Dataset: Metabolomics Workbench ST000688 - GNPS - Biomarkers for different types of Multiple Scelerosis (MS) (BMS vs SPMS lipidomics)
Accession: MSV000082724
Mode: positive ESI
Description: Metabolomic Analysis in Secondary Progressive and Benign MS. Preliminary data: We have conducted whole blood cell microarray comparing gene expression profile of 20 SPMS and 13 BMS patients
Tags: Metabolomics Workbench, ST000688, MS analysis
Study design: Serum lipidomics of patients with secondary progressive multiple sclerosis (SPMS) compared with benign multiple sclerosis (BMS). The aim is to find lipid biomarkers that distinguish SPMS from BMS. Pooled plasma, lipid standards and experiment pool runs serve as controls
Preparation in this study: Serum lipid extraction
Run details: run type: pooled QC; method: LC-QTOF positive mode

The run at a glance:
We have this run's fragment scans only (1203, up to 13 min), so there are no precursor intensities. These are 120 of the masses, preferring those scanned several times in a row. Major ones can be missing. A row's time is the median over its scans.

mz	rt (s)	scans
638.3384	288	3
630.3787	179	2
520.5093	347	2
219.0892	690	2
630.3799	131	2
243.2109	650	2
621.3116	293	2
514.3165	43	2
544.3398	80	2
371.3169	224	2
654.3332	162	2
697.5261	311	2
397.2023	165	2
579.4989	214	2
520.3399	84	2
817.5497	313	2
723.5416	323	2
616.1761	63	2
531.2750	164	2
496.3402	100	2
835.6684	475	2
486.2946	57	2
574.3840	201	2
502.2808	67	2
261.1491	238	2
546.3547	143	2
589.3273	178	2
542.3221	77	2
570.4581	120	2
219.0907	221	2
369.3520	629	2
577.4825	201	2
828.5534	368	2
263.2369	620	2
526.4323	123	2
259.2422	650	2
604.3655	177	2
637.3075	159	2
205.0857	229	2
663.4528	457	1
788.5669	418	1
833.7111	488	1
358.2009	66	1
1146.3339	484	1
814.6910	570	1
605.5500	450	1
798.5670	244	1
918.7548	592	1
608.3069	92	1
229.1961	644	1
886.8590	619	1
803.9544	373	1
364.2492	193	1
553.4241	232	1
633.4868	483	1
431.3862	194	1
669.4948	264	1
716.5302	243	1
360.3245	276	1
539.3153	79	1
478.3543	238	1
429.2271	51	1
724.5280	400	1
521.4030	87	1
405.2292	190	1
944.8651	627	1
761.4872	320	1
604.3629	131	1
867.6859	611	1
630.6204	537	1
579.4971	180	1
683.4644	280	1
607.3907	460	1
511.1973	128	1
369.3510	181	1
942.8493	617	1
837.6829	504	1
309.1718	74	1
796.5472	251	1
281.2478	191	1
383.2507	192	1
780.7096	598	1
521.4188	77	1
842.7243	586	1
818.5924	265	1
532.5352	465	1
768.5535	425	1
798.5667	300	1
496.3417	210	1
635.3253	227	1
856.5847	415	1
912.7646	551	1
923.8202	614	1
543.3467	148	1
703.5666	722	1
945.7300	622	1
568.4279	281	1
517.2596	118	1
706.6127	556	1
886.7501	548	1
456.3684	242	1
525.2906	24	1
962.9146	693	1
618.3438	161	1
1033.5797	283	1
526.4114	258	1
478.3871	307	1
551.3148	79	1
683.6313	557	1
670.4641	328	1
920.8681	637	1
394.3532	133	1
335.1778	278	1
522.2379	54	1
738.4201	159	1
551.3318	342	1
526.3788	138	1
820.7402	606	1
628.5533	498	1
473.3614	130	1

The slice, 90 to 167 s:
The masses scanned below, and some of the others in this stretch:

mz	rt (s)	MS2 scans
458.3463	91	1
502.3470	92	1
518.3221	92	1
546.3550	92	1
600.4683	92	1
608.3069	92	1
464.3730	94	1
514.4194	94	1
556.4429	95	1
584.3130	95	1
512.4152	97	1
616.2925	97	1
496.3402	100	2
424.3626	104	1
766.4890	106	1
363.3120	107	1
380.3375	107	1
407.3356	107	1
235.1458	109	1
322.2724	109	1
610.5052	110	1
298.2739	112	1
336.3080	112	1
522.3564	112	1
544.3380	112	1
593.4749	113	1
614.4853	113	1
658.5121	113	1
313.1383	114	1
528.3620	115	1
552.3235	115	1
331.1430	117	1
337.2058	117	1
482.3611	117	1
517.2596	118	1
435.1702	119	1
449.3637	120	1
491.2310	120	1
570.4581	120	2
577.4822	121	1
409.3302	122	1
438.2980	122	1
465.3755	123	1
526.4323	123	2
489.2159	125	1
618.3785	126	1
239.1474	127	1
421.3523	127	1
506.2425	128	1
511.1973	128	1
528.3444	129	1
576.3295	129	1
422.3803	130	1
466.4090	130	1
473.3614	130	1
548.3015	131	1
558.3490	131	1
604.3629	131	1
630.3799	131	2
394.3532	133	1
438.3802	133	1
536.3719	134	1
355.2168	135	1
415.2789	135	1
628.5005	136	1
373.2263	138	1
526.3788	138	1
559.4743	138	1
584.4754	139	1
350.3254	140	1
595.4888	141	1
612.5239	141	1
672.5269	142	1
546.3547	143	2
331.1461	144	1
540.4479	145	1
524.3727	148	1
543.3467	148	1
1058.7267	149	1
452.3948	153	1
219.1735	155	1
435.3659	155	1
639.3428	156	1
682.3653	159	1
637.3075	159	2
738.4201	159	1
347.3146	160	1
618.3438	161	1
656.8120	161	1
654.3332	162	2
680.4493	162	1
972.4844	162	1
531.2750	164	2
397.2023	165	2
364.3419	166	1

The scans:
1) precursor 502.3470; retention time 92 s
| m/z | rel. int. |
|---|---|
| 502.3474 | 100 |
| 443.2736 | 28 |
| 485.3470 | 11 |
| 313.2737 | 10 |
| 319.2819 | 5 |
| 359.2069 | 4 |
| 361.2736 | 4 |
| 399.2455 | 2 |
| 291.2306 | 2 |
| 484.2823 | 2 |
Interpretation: Losses from the precursor: C3H9N to 443.2736. No formula scored well. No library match.

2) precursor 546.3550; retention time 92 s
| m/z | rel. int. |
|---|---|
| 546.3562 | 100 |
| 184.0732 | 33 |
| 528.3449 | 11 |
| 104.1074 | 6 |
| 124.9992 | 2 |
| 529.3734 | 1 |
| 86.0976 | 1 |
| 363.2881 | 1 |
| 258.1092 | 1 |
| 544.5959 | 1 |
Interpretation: Lipid: LPC 20:3 (C28H52NO7P, [M+H]+). The chain is known only by its carbons and double bonds.
Peak formulas, by exact mass: 104.1074 C5H14NO+; 124.9992 C2H6O4P+; 184.0732 C5H15NO4P+; 528.3449 C28H51NO6P+ (H2O lost); 546.3562 precursor

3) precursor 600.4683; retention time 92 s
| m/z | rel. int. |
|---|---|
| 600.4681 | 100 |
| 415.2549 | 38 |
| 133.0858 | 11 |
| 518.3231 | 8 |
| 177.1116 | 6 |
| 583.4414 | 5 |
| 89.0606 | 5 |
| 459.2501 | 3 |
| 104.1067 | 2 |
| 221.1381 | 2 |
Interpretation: Tentatively Polidocanol, CCCCCCCCCCCCOCCOCCOCCOCCOCCOCCOCCOCCOCCO or a related isomer (C30H62O10, [M+NH4]+).
Peak formulas, by exact mass: 89.0606 C4H9O2+; 133.0858 C6H13O3+; 177.1116 C8H17O4+; 221.1381 C10H21O5+; 415.2549 C18H39O10+; 583.4414 C30H63O10+ (NH3 lost); 600.4681 precursor

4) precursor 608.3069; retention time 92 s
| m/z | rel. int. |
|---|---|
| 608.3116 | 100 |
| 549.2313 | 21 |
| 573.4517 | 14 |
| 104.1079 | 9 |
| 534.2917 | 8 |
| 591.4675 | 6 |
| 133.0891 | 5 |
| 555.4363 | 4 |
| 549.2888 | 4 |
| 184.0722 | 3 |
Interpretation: Losses from the precursor: C3H9N to 549.2313. Small ions: 104.1079 C5H14NO+. Often a marker: 104.1079 (choline); isomers are possible. No formula scored well. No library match.

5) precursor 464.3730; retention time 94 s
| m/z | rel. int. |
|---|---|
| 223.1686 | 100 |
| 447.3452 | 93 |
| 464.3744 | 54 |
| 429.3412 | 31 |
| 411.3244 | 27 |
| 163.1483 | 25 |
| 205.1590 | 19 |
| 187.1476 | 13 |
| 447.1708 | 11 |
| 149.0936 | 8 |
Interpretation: Likely formula C28H46O4 ([M+NH4]+, ion C28H50NO4+).
Peak formulas, by exact mass: 163.1483 C12H19+; 187.1476 C14H19+; 205.1590 C14H21O+; 223.1686 C14H23O2+; 411.3244 C28H43O2+ (2 H2O + NH3 lost); 447.3452 C28H47O4+ (NH3 lost); 464.3744 precursor

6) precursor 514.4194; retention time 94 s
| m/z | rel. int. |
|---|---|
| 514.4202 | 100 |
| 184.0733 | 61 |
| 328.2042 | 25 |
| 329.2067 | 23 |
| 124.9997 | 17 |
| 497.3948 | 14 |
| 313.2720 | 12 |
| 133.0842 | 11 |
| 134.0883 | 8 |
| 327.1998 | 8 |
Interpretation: Losses from the precursor: NH3 to 497.3948. No formula scored well. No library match.

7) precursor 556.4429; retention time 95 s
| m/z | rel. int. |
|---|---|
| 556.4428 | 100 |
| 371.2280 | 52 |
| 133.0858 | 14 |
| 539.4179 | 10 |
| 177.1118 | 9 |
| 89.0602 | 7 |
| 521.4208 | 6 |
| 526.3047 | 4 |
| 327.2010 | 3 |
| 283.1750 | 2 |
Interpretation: [M+NH4]+ of C28H58O9; probably Octaethylene glycol monododecyl ether, CCCCCCCCCCCCOCCOCCOCCOCCOCCOCCOCCOCCO or a near isomer. Likely class: Organooxygen compounds.
Peak formulas, by exact mass: 89.0602 C4H9O2+; 133.0858 C6H13O3+; 177.1118 C8H17O4+; 283.1750 C12H27O7+; 327.2010 C14H31O8+; 371.2280 C16H35O9+; 539.4179 C28H59O9+ (NH3 lost); 556.4428 precursor

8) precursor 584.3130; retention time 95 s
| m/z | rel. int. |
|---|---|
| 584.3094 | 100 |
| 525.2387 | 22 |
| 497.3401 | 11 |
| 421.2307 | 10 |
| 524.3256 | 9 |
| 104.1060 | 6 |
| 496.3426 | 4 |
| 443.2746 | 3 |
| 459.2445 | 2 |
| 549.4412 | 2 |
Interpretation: Appears at about the same time as scan 2, and the two masses fit one molecule, C28H52NO7P, as [M+H]+ there and [M+K]+ here. A weak lead: LPC 20:3, C28H52NO7P, [M+K]+. This ion alone may not settle the call.
Peak formulas, by exact mass: 104.1060 C5H14NO+; 459.2445 C25H41KO3P+; 497.3401 C28H50O5P+ (H2KNO2 lost); 525.2387 C25H43KO7P+ (C3H9N lost); 584.3094 precursor

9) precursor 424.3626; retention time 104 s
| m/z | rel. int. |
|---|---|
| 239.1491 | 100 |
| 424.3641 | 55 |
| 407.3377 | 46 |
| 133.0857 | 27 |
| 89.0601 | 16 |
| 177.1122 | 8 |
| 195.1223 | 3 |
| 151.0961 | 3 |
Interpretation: [M+NH4]+ of C22H46O6; probably Laureth-5, CCCCCCCCCCCCOCCOCCOCCOCCOCCO or a near isomer. Likely class: Organooxygen compounds.
Peak formulas, by exact mass: 239.1491 C10H23O6+; 407.3377 C22H47O6+ (NH3 lost); 424.3641 precursor

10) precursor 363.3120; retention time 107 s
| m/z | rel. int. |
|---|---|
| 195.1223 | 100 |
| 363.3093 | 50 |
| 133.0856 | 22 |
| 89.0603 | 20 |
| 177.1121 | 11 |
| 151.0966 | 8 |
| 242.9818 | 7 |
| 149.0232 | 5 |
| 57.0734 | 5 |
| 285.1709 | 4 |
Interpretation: Tentatively 3,6,9,12-Tetraoxatetracosan-1-ol, CCCCCCCCCCCCOCCOCCOCCOCCO or a related isomer (C20H42O5, [M+H]+).
Peak formulas, by exact mass: 151.0966 C6H15O4+; 195.1223 C8H19O5+; 363.3093 precursor
Possible structures for C20H42O5 [M+H]+ (probability): 3,6,9,12-Tetraoxatetracosan-1-ol, CCCCCCCCCCCCOCCOCCOCCOCCO, p=0.47; 2-[2-[2-(2-dodecan-2-yloxyethoxy)ethoxy]ethoxy]ethanol, CCCCCCCCCCC(C)OCCOCCOCCOCCO, p=0.07; not listed, p=0.46

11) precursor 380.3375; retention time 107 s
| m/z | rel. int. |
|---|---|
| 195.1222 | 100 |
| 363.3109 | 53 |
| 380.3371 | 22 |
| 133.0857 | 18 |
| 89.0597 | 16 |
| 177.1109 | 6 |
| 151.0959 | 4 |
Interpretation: Appears at about the same time as scan 10, and the two masses fit one molecule, C20H42O5, as [M+H]+ there and [M+NH4]+ here. [M+NH4]+ of C20H42O5; probably 3,6,9,12-Tetraoxatetracosan-1-ol, CCCCCCCCCCCCOCCOCCOCCOCCO or a near isomer.
Peak formulas, by exact mass: 151.0959 C6H15O4+; 195.1222 C8H19O5+; 363.3109 C20H43O5+ (NH3 lost); 380.3371 precursor

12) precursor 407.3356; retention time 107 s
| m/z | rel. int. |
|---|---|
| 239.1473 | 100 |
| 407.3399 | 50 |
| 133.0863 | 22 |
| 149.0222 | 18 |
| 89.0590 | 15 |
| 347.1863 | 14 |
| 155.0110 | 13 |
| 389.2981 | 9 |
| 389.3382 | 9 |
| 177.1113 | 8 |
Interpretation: Comes out with scan 9, and together they fit one molecule, C22H46O6, as [M+NH4]+ there and [M+H]+ here. Tentatively Laureth-5, CCCCCCCCCCCCOCCOCCOCCOCCOCCO or a related isomer (C22H46O6, [M+H]+). This scan alone may not settle the call.
Peak formulas, by exact mass: 239.1473 C10H23O6+; 407.3399 precursor

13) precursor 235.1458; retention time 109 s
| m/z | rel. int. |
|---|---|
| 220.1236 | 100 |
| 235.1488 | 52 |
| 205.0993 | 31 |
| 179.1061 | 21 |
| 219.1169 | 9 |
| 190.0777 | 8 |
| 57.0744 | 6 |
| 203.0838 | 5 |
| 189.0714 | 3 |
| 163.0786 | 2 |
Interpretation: Ranked ion formulas (unconfirmed): C11H24O3P+, score 0.26; C10H23N2O2S+, score 0.10. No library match.

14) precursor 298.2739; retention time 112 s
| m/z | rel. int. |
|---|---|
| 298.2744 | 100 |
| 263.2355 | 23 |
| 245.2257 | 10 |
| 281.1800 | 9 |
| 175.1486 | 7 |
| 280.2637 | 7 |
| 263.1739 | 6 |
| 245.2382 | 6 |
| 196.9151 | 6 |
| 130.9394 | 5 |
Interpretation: Composition C18H36NO2+; not identified further.

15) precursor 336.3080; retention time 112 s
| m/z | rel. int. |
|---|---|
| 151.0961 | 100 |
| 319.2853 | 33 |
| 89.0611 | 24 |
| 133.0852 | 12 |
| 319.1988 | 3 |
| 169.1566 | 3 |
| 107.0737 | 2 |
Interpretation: [M+NH4]+ of C18H38O4; probably Triethylene Glycol Monododecyl Ether, CCCCCCCCCCCCOCCOCCOCCO or a near isomer.
Peak formulas, by exact mass: 151.0961 C6H15O4+; 319.2853 C18H39O4+ (NH3 lost)

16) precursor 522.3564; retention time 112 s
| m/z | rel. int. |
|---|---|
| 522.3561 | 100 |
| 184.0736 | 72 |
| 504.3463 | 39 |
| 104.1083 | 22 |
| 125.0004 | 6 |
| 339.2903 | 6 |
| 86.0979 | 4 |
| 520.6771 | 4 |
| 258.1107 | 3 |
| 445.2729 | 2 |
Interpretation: lysophosphatidylcholine; LPC 18:1; C26H52NO7P; [M+H]+.
Peak formulas, by exact mass: 125.0004 C2H6O4P+; 184.0736 C5H15NO4P+; 339.2903 C21H39O3+; 504.3463 C26H51NO6P+ (H2O lost); 522.3561 precursor

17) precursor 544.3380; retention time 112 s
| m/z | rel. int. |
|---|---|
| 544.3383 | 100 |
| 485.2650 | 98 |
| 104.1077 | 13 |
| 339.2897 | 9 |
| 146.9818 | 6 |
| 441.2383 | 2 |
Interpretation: Elutes with scan 16, and the two masses fit one molecule, C26H52NO7P, as [M+H]+ there and [M+Na]+ here. A weak lead: LPC 18:1, C26H52NO7P, [M+Na]+. This ion alone may not settle the call.
Peak formulas, by exact mass: 104.1077 C5H14NO+; 146.9818 C2H5NaO4P+; 339.2897 C21H39O3+; 485.2650 C23H43NaO7P+ (C3H9N lost); 544.3383 precursor

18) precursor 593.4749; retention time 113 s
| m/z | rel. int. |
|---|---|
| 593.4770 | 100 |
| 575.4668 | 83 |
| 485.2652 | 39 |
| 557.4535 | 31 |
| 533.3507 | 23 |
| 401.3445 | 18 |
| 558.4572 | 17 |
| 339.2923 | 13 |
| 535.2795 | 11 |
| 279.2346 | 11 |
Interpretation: Losses from the precursor: H2O to 575.4668, 2 H2O to 557.4535. No formula scored well. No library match.

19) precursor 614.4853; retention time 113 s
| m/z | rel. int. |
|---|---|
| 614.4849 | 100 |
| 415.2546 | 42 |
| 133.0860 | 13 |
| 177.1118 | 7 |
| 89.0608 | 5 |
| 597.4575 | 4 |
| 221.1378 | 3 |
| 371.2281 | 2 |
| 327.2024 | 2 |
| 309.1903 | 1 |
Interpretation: Likely formula C31H64O10 ([M+NH4]+, ion C31H68NO10+).
Peak formulas, by exact mass: 89.0608 C4H9O2+; 133.0860 C6H13O3+; 177.1118 C8H17O4+; 221.1378 C10H21O5+; 327.2024 C14H31O8+; 371.2281 C16H35O9+; 415.2546 C18H39O10+; 597.4575 C31H65O10+ (NH3 lost); 614.4849 precursor
Possible structures for C31H64O10 [M+NH4]+ (probability): CCCCCCCCCCCCCOCCOCCOCCOCCOCCOCCOCCOCCOCCO, p=0.05; CCCCCCCC(CCCCC)OCCOCCOCCOCCOCCOCCOCCOCCOCCO, p=0.05; CCCCCCCCCCCC(C)OCCOCCOCCOCCOCCOCCOCCOCCOCCO (in silico), p=0.03; not listed, p=0.87

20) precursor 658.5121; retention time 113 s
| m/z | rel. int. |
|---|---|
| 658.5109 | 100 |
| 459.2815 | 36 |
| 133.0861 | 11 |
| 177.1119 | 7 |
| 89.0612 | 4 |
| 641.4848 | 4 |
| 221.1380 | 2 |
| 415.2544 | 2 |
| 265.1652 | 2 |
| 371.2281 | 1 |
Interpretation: Likely formula C33H68O11 ([M+NH4]+, ion C33H72NO11+).
Peak formulas, by exact mass: 133.0861 C6H13O3+; 177.1119 C8H17O4+; 221.1380 C10H21O5+; 265.1652 C12H25O6+; 415.2544 C18H39O10+; 459.2815 C20H43O11+; 641.4848 C33H69O11+ (NH3 lost); 658.5109 precursor
Possible structures for C33H68O11 [M+NH4]+ (probability): CCCCCCCCCCCC(C)OCCOCCOCCOCCOCCOCCOCCOCCOCCOCCO, p=0.28; C13-Alcohol-10-ethoxylate, CCCCCCCCCCCCCOCCOCCOCCOCCOCCOCCOCCOCCOCCOCCO, p=0.10; not listed, p=0.62

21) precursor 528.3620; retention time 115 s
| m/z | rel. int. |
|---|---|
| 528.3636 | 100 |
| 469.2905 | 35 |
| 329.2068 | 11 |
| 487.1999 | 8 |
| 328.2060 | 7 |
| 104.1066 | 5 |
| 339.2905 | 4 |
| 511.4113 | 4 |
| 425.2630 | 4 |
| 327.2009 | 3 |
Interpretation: Losses from the precursor: C3H9N to 469.2905. Small ions: 104.1066 C5H14NO+. No formula scored well. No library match.

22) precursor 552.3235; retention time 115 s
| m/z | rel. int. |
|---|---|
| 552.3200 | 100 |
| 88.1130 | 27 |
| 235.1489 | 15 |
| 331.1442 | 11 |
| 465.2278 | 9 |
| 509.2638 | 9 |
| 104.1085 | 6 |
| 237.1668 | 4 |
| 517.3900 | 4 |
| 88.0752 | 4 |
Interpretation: Small ions: 88.1130 C5H14N+, 88.0752 C4H10NO+. No formula scored well. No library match.

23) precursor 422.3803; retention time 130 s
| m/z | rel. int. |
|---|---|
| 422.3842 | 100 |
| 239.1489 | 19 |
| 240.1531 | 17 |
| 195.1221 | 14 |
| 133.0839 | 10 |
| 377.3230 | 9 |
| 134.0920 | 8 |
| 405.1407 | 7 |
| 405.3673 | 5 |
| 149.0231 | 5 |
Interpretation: Losses from the precursor: C2H7N to 377.3230. No formula scored well. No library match.

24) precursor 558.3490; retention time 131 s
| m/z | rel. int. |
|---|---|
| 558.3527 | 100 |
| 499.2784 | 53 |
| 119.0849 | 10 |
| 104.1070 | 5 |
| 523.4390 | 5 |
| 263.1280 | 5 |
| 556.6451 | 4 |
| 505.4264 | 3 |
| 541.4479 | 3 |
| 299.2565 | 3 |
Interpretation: Likely the lipid LPC 19:1 (C27H54NO7P, [M+Na]+).
Peak formulas, by exact mass: 104.1070 C5H14NO+; 119.0849 C9H11+; 263.1280 C15H19O4+; 299.2565 C18H35O3+; 499.2784 C24H45NaO7P+ (C3H9N lost); 558.3527 precursor

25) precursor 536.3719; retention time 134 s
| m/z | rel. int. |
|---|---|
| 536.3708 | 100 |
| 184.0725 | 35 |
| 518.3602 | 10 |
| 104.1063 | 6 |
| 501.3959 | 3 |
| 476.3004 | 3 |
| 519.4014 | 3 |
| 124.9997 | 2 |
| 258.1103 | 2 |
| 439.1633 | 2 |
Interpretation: Level 3: LPC 19:1 | C27H54NO7P | [M+H]+. Double-bond position and branching are not determined.
Peak formulas, by exact mass: 104.1063 C5H14NO+; 124.9997 C2H6O4P+; 184.0725 C5H15NO4P+; 258.1103 C8H21NO6P+; 518.3602 C27H53NO6P+ (H2O lost); 536.3708 precursor

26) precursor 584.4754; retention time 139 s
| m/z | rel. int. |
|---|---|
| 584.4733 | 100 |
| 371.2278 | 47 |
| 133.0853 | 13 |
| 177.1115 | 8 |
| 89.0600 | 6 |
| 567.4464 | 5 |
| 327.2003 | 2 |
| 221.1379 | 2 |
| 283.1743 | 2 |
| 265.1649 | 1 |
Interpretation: Likely formula C30H62O9 ([M+NH4]+, ion C30H66NO9+).
Peak formulas, by exact mass: 89.0600 C4H9O2+; 133.0853 C6H13O3+; 177.1115 C8H17O4+; 221.1379 C10H21O5+; 283.1743 C12H27O7+; 327.2003 C14H31O8+; 371.2278 C16H35O9+; 567.4464 C30H63O9+ (NH3 lost); 584.4733 precursor
Possible structures for C30H62O9 [M+NH4]+ (probability): CCCCCCCCCCCCCCOCCOCCOCCOCCOCCOCCOCCOCCO, p=0.43; CCCCCCCCCCCCC(C)OCCOCCOCCOCCOCCOCCOCCOCCO (in silico), p=0.05; not listed, p=0.52

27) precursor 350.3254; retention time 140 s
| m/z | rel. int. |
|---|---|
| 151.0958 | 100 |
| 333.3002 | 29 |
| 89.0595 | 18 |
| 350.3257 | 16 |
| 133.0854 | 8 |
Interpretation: Tentatively 2-[2-(2-tridecoxyethoxy)ethoxy]ethanol, CCCCCCCCCCCCCOCCOCCOCCO or a related isomer (C19H40O4, [M+NH4]+).
Peak formulas, by exact mass: 151.0958 C6H15O4+; 333.3002 C19H41O4+ (NH3 lost); 350.3257 precursor

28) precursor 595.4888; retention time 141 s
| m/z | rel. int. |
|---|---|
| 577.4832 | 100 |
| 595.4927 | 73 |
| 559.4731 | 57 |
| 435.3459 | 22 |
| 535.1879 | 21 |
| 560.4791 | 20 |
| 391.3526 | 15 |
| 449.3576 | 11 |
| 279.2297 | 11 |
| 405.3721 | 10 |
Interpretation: Tentative composition C36H67O6+. This scan alone may not settle the call.
Peak formulas, by exact mass: 279.2297 C18H31O2+; 405.3721 C27H49O2+; 435.3459 C27H47O4+; 559.4731 C36H63O4+ (2 H2O lost); 577.4832 C36H65O5+ (H2O lost); 595.4927 precursor

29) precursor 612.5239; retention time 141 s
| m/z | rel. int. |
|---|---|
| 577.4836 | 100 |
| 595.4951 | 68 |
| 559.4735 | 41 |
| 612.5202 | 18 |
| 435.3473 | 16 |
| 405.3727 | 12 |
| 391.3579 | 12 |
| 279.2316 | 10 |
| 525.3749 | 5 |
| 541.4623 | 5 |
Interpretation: Likely formula C36H66O6 ([M+NH4]+, ion C36H70NO6+).
Peak formulas, by exact mass: 279.2316 C18H31O2+; 391.3579 C26H47O2+; 405.3727 C27H49O2+; 541.4623 C36H61O3+; 559.4735 C36H63O4+ (2 H2O + NH3 lost); 577.4836 C36H65O5+ (H2O + NH3 lost); 595.4951 C36H67O6+ (NH3 lost); 612.5202 precursor

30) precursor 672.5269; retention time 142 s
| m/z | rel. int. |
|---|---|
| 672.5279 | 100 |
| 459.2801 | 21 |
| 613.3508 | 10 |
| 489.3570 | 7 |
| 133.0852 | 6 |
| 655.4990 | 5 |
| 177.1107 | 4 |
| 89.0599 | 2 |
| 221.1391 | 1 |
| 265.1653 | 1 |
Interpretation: Likely formula C34H70O11 ([M+NH4]+, ion C34H74NO11+).
Peak formulas, by exact mass: 89.0599 C4H9O2+; 133.0852 C6H13O3+; 177.1107 C8H17O4+; 221.1391 C10H21O5+; 265.1653 C12H25O6+; 459.2801 C20H43O11+; 655.4990 C34H71O11+ (NH3 lost); 672.5279 precursor
Possible structures for C34H70O11 [M+NH4]+ (probability): CCCCCCCCCCCCCCOCCOCCOCCOCCOCCOCCOCCOCCOCCOCCO, p=0.35; CCCCCCCCCCCCC(C)OCCOCCOCCOCCOCCOCCOCCOCCOCCOCCO (in silico), p=0.05; not listed, p=0.60

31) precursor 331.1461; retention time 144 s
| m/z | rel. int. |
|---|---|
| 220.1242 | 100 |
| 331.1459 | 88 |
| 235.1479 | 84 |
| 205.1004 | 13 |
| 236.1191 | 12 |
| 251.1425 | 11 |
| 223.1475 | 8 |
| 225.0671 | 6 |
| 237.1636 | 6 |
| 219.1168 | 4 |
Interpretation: Ranked ion formulas (unconfirmed): C20H24ClO2+, score 0.56; C18H20FN2O3+, score 0.20; C18H23N2O2S+, score 0.15. If C20H24ClO2+: peaks explained: 251.1425 C18H19O+, 237.1636 C18H21+, 235.1479 C18H19+, 225.0671 C12H14ClO2+, 223.1475 C17H19+, 219.1168 C17H15+, 205.1004 C10H18ClO2+. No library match.

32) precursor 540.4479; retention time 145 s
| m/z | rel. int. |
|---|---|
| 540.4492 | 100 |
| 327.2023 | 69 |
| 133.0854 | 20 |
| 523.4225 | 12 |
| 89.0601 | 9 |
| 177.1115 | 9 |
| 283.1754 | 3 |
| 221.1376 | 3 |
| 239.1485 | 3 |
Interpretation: Likely formula C28H58O8 ([M+NH4]+, ion C28H62NO8+).
Peak formulas, by exact mass: 283.1754 C12H27O7+; 327.2023 C14H31O8+; 523.4225 C28H59O8+ (NH3 lost); 540.4492 precursor
Possible structures for C28H58O8 [M+NH4]+ (probability): CCCCCCCCCCCCCCOCCOCCOCCOCCOCCOCCOCCO, p=0.26; CCCCCCCCCCCCC(C)OCCOCCOCCOCCOCCOCCOCCO (in silico), p=0.06; not listed, p=0.68

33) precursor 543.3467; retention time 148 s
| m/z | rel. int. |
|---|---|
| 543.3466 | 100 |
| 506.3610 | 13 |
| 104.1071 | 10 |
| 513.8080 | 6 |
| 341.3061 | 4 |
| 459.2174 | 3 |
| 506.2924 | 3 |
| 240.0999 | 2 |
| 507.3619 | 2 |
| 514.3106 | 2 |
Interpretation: Small ions: 104.1071 C5H14NO+. Often a marker: 104.1071 (choline); isomers are possible. No formula scored well. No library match.

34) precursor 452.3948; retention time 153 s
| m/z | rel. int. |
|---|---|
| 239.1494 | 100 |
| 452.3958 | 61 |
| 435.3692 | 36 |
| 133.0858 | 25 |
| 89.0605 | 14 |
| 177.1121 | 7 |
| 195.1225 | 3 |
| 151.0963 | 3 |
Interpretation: Tentatively CCCCCCCCCCCCCCOCCOCCOCCOCCOCCO or a related isomer (C24H50O6, [M+NH4]+). Likely class: Organooxygen compounds.
Peak formulas, by exact mass: 239.1494 C10H23O6+; 435.3692 C24H51O6+ (NH3 lost); 452.3958 precursor
Possible structures for C24H50O6 [M+NH4]+ (probability): CCCCCCCCCCCCCCOCCOCCOCCOCCOCCO, p=0.43; CCCCCCCCCCCCC(C)OCCOCCOCCOCCOCCO (in silico), p=0.05; not listed, p=0.52

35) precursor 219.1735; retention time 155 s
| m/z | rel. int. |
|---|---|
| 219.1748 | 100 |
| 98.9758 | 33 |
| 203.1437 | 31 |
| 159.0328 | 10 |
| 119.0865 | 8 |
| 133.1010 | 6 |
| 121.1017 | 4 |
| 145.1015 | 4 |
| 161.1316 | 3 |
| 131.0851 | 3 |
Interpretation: Composition C15H23O+; not identified further.
Peak formulas, by exact mass: 119.0865 C9H11+; 121.1017 C9H13+ (C6H10O lost); 131.0851 C10H11+ (C5H12O lost); 133.1010 C10H13+ (C5H10O lost); 145.1015 C11H13+ (C4H10O lost); 161.1316 C12H17+ (C3H6O lost); 203.1437 C14H19O+ (CH4 lost); 219.1748 precursor

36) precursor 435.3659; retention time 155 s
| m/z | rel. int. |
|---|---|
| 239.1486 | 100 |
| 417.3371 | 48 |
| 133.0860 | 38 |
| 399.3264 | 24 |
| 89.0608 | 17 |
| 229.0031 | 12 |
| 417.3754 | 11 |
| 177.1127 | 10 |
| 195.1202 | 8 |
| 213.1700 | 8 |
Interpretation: Appears at about the same time as scan 34, and together they fit one molecule, C24H50O6, as [M+NH4]+ there and [M+H]+ here. The ion is then C24H51O6+.
Peak formulas, by exact mass: 239.1486 C10H23O6+
Possible structures for C24H50O6 [M+H]+ (probability): CCCCCCCCCCCCCCOCCOCCOCCOCCOCCO, p=0.38; not listed, p=0.62

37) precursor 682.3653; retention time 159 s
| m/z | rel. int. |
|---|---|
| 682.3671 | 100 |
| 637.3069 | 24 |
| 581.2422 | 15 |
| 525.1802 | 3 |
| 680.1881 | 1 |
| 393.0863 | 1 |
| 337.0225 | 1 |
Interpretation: Losses from the precursor: C2H7N to 637.3069. Ranked ion formulas (unconfirmed): C31H56NO15+, score 0.26. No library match.

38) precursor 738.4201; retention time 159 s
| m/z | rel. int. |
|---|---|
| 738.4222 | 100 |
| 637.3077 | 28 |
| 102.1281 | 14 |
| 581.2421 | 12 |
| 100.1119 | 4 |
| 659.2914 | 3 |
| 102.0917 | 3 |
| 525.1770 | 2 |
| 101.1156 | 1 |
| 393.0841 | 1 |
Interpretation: Small ions: 102.1281 C6H16N+, 100.1119 C6H14N+. No formula scored well. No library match.

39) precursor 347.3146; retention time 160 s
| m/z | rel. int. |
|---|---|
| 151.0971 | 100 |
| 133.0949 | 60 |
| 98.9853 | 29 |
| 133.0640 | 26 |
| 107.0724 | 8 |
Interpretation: Composition C20H43O4+; not identified further. This scan alone may not settle the call.

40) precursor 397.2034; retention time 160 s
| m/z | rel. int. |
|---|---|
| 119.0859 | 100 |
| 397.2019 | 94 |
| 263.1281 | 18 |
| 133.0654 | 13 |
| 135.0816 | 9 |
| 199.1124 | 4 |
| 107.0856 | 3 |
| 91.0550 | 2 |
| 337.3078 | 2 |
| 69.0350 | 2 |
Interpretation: Composition C24H29O5+; not identified further.
Peak formulas, by exact mass: 119.0859 C9H11+; 133.0654 C9H9O+; 135.0816 C9H11O+; 263.1281 C15H19O4+; 397.2019 precursor
Possible structures for C24H30O6 [M+H-H2O]+ (probability): Dimethyldibenzylidene sorbitol, Cc1ccc(C2OC3COC(c4ccc(C)c(C)c4)OC3C(C(O)CO)O2)cc1C, p=0.21; Cc1ccc(C)c(C2OC3COC(c4cc(C)ccc4C)OC3C(C(O)CO)O2)c1, p=0.04; not listed, p=0.75

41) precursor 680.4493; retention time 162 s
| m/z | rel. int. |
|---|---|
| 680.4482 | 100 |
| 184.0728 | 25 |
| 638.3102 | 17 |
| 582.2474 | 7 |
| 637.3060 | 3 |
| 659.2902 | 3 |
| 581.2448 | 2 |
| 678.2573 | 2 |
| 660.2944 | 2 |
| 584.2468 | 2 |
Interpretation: A weak lead: PS 28:0, C34H66NO10P, [M+H]+.

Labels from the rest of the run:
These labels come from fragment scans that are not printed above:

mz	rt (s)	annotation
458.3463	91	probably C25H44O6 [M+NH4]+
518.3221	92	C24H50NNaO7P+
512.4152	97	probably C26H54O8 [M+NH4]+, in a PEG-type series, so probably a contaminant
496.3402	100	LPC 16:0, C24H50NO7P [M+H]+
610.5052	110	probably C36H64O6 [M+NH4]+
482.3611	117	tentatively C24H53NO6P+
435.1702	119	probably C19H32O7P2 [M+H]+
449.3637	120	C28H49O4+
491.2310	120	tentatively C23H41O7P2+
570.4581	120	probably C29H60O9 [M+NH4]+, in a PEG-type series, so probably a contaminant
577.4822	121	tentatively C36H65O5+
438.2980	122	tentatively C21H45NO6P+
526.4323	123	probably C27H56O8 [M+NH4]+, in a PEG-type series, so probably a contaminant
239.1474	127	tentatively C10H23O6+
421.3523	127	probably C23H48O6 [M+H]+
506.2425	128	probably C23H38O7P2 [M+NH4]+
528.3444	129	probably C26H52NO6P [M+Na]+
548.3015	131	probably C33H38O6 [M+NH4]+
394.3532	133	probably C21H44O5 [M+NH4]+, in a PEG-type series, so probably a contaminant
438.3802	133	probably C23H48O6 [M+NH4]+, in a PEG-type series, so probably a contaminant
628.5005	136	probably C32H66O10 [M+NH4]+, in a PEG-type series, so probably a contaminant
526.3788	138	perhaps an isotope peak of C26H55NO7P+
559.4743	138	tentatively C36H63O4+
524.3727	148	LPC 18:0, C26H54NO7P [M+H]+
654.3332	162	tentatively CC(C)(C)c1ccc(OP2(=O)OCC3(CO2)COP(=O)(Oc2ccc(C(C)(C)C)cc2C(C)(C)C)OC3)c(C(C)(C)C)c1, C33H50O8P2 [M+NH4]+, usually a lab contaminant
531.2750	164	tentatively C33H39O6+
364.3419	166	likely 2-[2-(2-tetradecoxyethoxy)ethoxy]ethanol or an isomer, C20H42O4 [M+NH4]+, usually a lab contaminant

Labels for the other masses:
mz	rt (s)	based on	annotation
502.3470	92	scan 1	unknown
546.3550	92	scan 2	LPC 20:3, C28H52NO7P [M+H]+
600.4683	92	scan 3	tentatively Polidocanol or an isomer, C30H62O10 [M+NH4]+, usually a lab contaminant
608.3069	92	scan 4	unknown
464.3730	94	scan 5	probably C28H46O4 [M+NH4]+
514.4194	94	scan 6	unknown
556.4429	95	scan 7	likely Octaethylene glycol monododecyl ether or an isomer, C28H58O9 [M+NH4]+, usually a lab contaminant
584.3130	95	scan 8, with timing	probably [M+K]+ of the molecule that gives 546.3550 (LPC 20:3)
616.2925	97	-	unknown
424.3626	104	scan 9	likely Laureth-5 or an isomer, C22H46O6 [M+NH4]+, usually a lab contaminant
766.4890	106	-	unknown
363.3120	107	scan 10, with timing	probably [M+H]+ of the molecule that gives 380.3375 (likely 3,6,9,12-Tetraoxatetracosan-1-ol or an isomer), usually a lab contaminant
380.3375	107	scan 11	likely 3,6,9,12-Tetraoxatetracosan-1-ol or an isomer, C20H42O5 [M+NH4]+, usually a lab contaminant
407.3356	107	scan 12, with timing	probably [M+H]+ of the molecule that gives 424.3626 (likely Laureth-5 or an isomer), usually a lab contaminant
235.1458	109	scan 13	unknown
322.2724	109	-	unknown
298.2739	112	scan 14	probably C18H36NO2+
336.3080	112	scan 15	likely Triethylene Glycol Monododecyl Ether or an isomer, C18H38O4 [M+NH4]+, usually a lab contaminant
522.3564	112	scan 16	LPC 18:1, C26H52NO7P [M+H]+
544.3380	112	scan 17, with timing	probably [M+Na]+ of the molecule that gives 522.3564 (LPC 18:1)
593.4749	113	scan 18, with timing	probably [M+H]+ of the molecule that gives 610.5052 (C36H64O6)
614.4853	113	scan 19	probably C31H64O10 [M+NH4]+, in a PEG-type series, so probably a contaminant
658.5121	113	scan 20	probably C33H68O11 [M+NH4]+, in a PEG-type series, so probably a contaminant
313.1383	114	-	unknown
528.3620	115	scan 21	unknown
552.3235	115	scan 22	unknown
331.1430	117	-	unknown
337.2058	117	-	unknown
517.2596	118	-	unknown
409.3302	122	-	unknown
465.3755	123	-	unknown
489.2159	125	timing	probably [M+H]+ of the molecule that gives 506.2425 (C23H38O7P2)
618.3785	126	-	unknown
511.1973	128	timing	probably [M+Na]+ of the molecule that gives 506.2425 (C23H38O7P2)
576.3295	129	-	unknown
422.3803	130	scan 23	unknown
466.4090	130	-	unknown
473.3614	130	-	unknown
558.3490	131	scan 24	likely LPC 19:1, C27H54NO7P [M+Na]+
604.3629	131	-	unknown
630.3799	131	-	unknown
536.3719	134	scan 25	LPC 19:1, C27H54NO7P [M+H]+
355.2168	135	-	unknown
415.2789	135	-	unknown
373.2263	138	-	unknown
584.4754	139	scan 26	probably C30H62O9 [M+NH4]+, in a PEG-type series, so probably a contaminant
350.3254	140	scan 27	tentatively 2-[2-(2-tridecoxyethoxy)ethoxy]ethanol or an isomer, C19H40O4 [M+NH4]+, usually a lab contaminant
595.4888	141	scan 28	tentatively C36H67O6+
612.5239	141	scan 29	probably C36H66O6 [M+NH4]+
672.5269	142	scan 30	probably C34H70O11 [M+NH4]+, in a PEG-type series, so probably a contaminant
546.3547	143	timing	probably [M+Na]+ of the molecule that gives 524.3727 (LPC 18:0)
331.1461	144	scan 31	unknown
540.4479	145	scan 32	probably C28H58O8 [M+NH4]+, in a PEG-type series, so probably a contaminant
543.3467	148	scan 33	unknown
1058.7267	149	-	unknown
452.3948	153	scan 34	tentatively CCCCCCCCCCCCCCOCCOCCOCCOCCOCCO or an isomer, C24H50O6 [M+NH4]+, usually a lab contaminant
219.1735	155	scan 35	C15H23O+
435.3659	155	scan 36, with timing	probably [M+H]+ of the molecule that gives 452.3948 (tentatively CCCCCCCCCCCCCCOCCOCCOCCOCCOCCO or an isomer), usually a lab contaminant
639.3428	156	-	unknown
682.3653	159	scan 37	unknown
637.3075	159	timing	probably [M+H]+ of the molecule that gives 654.3332 (C33H50O8P2), usually a lab contaminant
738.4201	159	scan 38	unknown
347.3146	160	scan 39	probably C20H43O4+
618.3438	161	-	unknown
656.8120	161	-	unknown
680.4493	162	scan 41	tentatively PS 28:0, C34H66NO10P [M+H]+
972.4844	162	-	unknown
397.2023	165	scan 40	C24H29O5+

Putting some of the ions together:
- At 92 s, 2 masses probably come from one molecule, LPC 20:3 (C28H52NO7P): 546.3550 [M+H]+ and 584.3130 [M+K]+.
- At 104 s, 2 masses probably come from one molecule, likely Laureth-5 or an isomer (C22H46O6), usually a lab contaminant: 424.3626 [M+NH4]+ and 407.3356 [M+H]+.
- At 107 s, 2 masses probably come from one molecule, likely 3,6,9,12-Tetraoxatetracosan-1-ol or an isomer (C20H42O5), usually a lab contaminant: 380.3375 [M+NH4]+ and 363.3120 [M+H]+.
- At 110 s, 2 masses probably come from one molecule, C36H64O6: 610.5052 [M+NH4]+ and 593.4749 [M+H]+.
- At 112 s, 2 masses probably come from one molecule, LPC 18:1 (C26H52NO7P): 522.3564 [M+H]+ and 544.3380 [M+Na]+.
- At 128 s, 3 masses probably come from one molecule, C23H38O7P2: 506.2425 [M+NH4]+, 489.2159 [M+H]+ and 511.1973 [M+Na]+.
- At 148 s, 2 masses probably come from one molecule, LPC 18:0 (C26H54NO7P): 524.3727 [M+H]+ and 546.3547 [M+Na]+.
- At 153 s, 2 masses probably come from one molecule, tentatively CCCCCCCCCCCCCCOCCOCCOCCOCCOCCO or an isomer (C24H50O6), usually a lab contaminant: 452.3948 [M+NH4]+ and 435.3659 [M+H]+.
- At 162 s, 2 masses probably come from one molecule, tentatively CC(C)(C)c1ccc(OP2(=O)OCC3(CO2)COP(=O)(Oc2ccc(C(C)(C)C)cc2C(C)(C)C)OC3)c(C(C)(C)C)c1 (C33H50O8P2), usually a lab contaminant: 654.3332 [M+NH4]+ and 637.3075 [M+H]+.